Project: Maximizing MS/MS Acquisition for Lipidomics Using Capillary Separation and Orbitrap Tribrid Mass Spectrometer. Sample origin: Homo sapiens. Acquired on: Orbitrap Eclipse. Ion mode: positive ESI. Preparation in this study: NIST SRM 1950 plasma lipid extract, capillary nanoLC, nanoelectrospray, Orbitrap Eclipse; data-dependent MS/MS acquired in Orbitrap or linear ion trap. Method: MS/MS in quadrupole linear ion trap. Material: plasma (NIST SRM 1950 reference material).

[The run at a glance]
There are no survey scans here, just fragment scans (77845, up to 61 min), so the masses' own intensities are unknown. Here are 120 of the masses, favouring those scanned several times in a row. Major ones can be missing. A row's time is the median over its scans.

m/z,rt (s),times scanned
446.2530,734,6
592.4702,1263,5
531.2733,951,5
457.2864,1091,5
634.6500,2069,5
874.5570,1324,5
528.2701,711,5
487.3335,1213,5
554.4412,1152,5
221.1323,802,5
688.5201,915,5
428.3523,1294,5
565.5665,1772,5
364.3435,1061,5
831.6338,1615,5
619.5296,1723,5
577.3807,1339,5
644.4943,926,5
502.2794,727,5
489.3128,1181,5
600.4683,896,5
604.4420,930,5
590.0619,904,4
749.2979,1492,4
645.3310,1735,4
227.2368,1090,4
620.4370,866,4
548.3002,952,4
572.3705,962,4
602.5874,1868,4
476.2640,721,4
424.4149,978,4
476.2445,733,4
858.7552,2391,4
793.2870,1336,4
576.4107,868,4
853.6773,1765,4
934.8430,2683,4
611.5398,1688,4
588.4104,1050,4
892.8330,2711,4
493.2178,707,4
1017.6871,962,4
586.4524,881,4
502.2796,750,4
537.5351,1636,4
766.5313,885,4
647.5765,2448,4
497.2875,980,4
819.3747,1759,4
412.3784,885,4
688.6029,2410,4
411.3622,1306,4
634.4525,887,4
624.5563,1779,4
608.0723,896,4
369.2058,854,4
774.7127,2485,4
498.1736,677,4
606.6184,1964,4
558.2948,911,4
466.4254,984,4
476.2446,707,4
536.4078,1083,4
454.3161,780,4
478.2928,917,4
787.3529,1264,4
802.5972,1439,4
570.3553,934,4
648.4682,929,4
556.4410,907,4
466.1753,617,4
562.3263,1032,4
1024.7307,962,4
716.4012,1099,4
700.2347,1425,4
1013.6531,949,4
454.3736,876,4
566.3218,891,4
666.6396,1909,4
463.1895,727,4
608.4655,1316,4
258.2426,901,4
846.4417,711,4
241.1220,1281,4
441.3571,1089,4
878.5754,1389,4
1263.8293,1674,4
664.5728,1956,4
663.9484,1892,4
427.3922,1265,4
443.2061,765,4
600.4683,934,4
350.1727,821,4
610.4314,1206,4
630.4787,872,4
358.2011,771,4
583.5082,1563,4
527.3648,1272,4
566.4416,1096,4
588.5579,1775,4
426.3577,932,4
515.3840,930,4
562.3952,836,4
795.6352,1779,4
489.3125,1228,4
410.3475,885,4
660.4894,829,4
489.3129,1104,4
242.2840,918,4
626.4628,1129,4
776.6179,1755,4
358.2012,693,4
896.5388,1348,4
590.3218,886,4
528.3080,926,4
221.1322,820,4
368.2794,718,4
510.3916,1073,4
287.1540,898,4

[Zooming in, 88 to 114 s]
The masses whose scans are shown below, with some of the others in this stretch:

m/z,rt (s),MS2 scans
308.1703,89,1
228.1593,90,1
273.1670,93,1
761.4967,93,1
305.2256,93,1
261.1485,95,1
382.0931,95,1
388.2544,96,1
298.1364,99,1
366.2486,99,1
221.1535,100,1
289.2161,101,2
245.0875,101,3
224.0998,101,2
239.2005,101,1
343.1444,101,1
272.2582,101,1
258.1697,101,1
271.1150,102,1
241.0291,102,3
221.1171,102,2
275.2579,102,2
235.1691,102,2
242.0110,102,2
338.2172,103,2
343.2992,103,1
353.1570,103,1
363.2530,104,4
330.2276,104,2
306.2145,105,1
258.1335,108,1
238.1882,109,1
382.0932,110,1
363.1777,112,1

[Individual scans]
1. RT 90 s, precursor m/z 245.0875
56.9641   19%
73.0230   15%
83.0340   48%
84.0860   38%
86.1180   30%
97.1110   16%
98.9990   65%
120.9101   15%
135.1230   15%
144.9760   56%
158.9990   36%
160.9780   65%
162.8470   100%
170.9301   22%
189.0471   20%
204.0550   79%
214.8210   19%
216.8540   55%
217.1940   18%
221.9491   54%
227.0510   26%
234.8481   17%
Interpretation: Precursor loses C6H10O5 to 83.0340. Formula: undetermined. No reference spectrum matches.

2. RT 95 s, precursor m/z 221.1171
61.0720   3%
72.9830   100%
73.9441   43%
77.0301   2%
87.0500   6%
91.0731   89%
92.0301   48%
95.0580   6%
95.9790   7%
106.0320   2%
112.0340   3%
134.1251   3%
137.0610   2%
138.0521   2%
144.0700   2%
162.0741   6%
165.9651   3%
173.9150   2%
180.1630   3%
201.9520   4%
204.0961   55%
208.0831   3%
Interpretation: Best ion formula, uncertain: C13H17O3+. A better scan would help confirm this. Some main peaks are unassigned, so the spectrum may be mixed.

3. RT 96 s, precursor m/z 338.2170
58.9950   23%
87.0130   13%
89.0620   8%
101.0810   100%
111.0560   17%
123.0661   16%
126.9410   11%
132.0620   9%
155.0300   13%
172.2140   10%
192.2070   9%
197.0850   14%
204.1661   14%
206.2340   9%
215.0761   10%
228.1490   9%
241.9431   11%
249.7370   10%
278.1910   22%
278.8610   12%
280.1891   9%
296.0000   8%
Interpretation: Formula: undetermined. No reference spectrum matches.

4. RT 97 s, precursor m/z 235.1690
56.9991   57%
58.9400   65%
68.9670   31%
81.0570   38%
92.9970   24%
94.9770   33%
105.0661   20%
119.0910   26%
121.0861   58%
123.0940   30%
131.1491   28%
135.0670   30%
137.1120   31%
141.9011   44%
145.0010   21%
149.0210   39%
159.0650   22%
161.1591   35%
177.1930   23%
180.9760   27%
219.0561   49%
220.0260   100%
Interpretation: Formula: undetermined. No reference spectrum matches.

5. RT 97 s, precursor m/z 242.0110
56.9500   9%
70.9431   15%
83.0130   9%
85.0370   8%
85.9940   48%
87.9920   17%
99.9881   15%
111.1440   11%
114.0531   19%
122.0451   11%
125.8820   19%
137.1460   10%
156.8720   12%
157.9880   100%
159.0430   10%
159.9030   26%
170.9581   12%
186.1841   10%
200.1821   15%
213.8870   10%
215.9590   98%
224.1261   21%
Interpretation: Formula: undetermined. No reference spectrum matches.

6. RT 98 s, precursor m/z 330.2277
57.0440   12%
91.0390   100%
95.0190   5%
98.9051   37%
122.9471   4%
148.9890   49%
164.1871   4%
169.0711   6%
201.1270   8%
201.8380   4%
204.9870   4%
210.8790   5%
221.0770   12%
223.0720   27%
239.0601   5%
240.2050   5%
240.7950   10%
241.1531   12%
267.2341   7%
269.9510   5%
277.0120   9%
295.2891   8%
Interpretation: Best ion formula, uncertain: C17H32NO5+. Some main peaks are unassigned, so the spectrum may be mixed.

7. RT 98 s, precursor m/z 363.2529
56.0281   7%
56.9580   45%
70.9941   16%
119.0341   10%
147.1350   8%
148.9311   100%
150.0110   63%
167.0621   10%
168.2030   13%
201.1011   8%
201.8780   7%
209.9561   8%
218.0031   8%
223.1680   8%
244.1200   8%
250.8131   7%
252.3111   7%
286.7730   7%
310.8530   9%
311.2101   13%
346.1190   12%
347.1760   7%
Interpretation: Best ion formula, uncertain: C22H35O4+. Some main peaks are unassigned, so the spectrum may be mixed.

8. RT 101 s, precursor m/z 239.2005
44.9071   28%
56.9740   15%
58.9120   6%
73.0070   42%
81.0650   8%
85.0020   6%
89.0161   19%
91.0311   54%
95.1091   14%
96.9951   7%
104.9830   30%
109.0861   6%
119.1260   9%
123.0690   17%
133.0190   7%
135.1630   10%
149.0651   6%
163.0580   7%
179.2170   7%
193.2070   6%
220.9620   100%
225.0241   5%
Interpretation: Best ion formula, uncertain: C15H27O2+.

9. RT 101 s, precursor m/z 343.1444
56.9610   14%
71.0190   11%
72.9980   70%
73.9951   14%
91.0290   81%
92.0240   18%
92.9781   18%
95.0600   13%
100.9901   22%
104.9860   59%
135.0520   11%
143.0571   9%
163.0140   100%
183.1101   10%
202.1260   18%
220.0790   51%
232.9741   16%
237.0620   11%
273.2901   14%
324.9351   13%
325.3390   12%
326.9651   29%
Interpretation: Formula: undetermined. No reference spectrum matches.

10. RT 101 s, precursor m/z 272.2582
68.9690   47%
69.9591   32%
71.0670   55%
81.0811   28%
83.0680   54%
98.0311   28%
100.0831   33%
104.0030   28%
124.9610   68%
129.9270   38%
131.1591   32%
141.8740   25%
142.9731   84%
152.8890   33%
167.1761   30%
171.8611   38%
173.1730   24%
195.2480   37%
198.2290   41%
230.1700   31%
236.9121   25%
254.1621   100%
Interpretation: Best ion formula, uncertain: C16H34NO2+. Some main peaks are unassigned, so the spectrum may be mixed.

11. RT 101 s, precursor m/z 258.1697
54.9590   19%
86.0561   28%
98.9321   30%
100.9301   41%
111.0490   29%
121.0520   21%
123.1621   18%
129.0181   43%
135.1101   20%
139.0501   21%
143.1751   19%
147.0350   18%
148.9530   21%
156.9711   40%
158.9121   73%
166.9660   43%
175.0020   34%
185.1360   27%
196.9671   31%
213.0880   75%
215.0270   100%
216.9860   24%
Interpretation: Formula: undetermined. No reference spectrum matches.

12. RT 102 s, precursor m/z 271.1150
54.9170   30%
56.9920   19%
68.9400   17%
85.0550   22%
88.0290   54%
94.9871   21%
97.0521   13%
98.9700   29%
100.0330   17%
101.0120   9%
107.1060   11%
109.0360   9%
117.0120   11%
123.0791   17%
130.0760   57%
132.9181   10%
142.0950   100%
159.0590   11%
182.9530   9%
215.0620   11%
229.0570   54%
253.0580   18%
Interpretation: Formula: undetermined. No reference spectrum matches.

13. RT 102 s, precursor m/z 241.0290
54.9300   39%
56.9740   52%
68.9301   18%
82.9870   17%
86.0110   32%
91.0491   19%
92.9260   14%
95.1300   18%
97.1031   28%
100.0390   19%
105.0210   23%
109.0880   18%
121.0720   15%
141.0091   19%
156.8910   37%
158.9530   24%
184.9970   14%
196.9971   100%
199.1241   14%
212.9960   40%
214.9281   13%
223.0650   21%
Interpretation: Precursor loses C2H4 to 212.9960. Formula: undetermined. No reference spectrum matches.

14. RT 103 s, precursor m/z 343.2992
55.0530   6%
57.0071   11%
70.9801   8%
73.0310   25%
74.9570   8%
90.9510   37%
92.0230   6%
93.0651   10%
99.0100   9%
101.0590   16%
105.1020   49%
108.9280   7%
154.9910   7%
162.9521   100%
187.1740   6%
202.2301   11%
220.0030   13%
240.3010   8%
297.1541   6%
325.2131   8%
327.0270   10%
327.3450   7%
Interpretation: Formula: undetermined. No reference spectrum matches.

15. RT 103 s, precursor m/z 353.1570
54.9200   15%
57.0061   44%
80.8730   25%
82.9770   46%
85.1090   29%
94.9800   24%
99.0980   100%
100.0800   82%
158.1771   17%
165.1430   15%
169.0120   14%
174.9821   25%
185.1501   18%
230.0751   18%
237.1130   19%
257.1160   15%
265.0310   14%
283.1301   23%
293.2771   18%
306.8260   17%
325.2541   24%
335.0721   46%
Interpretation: Formula: undetermined. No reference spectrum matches.

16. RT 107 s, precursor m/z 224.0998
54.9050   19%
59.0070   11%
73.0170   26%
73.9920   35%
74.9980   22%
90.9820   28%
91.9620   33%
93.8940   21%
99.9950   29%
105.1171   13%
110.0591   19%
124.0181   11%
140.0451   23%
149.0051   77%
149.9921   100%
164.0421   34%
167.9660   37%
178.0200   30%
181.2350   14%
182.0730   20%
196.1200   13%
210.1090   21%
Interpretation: Formula: undetermined. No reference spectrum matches.

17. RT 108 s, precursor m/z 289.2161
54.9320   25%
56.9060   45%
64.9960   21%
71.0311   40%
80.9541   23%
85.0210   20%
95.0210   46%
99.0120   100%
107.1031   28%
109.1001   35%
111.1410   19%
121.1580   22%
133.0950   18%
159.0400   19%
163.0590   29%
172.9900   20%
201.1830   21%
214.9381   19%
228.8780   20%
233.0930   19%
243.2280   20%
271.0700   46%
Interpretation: Best ion formula, uncertain: C19H29O2+. Some main peaks are unassigned, so the spectrum may be mixed.

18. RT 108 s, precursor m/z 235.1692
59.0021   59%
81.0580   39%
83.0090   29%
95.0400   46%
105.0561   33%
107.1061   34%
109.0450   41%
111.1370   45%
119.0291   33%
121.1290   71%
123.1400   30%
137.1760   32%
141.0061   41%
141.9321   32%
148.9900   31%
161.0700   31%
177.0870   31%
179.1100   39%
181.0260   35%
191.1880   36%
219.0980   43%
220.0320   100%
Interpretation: Best ion formula, uncertain: C15H23O2+. Some main peaks are unassigned, so the spectrum may be mixed.

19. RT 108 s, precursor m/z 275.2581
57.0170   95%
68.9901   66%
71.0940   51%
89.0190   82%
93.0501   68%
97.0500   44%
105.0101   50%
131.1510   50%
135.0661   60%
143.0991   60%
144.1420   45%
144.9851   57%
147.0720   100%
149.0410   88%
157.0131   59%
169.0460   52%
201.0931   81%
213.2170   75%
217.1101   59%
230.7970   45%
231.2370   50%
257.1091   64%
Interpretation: Formula: undetermined. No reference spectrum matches.

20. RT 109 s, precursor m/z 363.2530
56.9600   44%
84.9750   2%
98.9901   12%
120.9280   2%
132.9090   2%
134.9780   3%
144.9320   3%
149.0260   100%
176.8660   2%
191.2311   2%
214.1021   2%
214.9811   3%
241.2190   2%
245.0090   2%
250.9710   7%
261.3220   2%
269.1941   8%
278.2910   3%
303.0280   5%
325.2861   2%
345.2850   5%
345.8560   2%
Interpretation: Best ion formula, uncertain: C22H35O4+. Some main peaks are unassigned, so the spectrum may be mixed.

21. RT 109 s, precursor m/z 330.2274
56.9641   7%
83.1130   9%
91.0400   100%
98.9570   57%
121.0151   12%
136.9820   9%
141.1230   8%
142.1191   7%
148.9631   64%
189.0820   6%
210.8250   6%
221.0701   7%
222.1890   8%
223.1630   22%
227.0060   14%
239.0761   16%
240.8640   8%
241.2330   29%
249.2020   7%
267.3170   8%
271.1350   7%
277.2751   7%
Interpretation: Best ion formula, uncertain: C17H32NO5+. Some main peaks are unassigned, so the spectrum may be mixed.

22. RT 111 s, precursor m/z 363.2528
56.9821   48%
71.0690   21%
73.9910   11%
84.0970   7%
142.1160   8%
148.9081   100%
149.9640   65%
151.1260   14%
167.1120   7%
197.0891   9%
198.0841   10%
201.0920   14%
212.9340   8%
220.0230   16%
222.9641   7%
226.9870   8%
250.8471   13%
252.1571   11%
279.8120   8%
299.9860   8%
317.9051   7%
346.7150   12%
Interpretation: Best ion formula, uncertain: C22H35O4+. Some main peaks are unassigned, so the spectrum may be mixed.

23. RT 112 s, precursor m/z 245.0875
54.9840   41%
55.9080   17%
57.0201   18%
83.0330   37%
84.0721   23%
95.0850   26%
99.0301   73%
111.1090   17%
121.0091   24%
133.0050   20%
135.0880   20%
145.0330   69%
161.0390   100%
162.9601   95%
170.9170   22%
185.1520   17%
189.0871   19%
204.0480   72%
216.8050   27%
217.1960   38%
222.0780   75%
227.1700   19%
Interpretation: Precursor loses C6H10O4 to 99.0301. Formula: undetermined. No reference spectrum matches.

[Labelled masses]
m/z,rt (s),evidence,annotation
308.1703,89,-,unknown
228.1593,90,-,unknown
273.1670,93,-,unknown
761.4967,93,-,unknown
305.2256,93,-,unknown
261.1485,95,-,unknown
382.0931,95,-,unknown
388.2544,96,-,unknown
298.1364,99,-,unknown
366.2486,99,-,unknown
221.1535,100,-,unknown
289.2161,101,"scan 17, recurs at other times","tentatively C19H29O2+ (the spectrum may be mixed) (perhaps background, or a peak's tail)"
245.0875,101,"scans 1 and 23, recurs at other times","unknown (perhaps background, or a peak's tail)"
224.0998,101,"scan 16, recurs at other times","unknown (perhaps background, or a peak's tail)"
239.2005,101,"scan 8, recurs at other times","tentatively C15H27O2+ (perhaps background, or a peak's tail)"
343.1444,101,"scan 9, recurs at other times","unknown (perhaps background, or a peak's tail)"
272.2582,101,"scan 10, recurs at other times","tentatively C16H34NO2+ (the spectrum may be mixed) (perhaps background, or a peak's tail)"
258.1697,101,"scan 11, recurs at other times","unknown (perhaps background, or a peak's tail)"
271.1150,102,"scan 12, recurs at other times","unknown (perhaps background, or a peak's tail)"
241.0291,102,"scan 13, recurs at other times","unknown (perhaps background, or a peak's tail)"
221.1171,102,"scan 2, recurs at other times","tentatively C13H17O3+ (the spectrum may be mixed) (perhaps background, or a peak's tail)"
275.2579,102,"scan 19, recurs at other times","unknown (perhaps background, or a peak's tail)"
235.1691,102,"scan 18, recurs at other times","tentatively C15H23O2+ (the spectrum may be mixed) (perhaps background, or a peak's tail)"
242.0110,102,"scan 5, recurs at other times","unknown (perhaps background, or a peak's tail)"
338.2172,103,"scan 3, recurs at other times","unknown (perhaps background, or a peak's tail)"
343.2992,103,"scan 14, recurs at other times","unknown (perhaps background, or a peak's tail)"
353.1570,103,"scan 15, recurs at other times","unknown (perhaps background, or a peak's tail)"
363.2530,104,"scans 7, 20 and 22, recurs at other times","tentatively C22H35O4+ (the spectrum may be mixed) (perhaps background, or a peak's tail)"
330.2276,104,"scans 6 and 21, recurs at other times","tentatively C17H32NO5+ (the spectrum may be mixed) (perhaps background, or a peak's tail)"
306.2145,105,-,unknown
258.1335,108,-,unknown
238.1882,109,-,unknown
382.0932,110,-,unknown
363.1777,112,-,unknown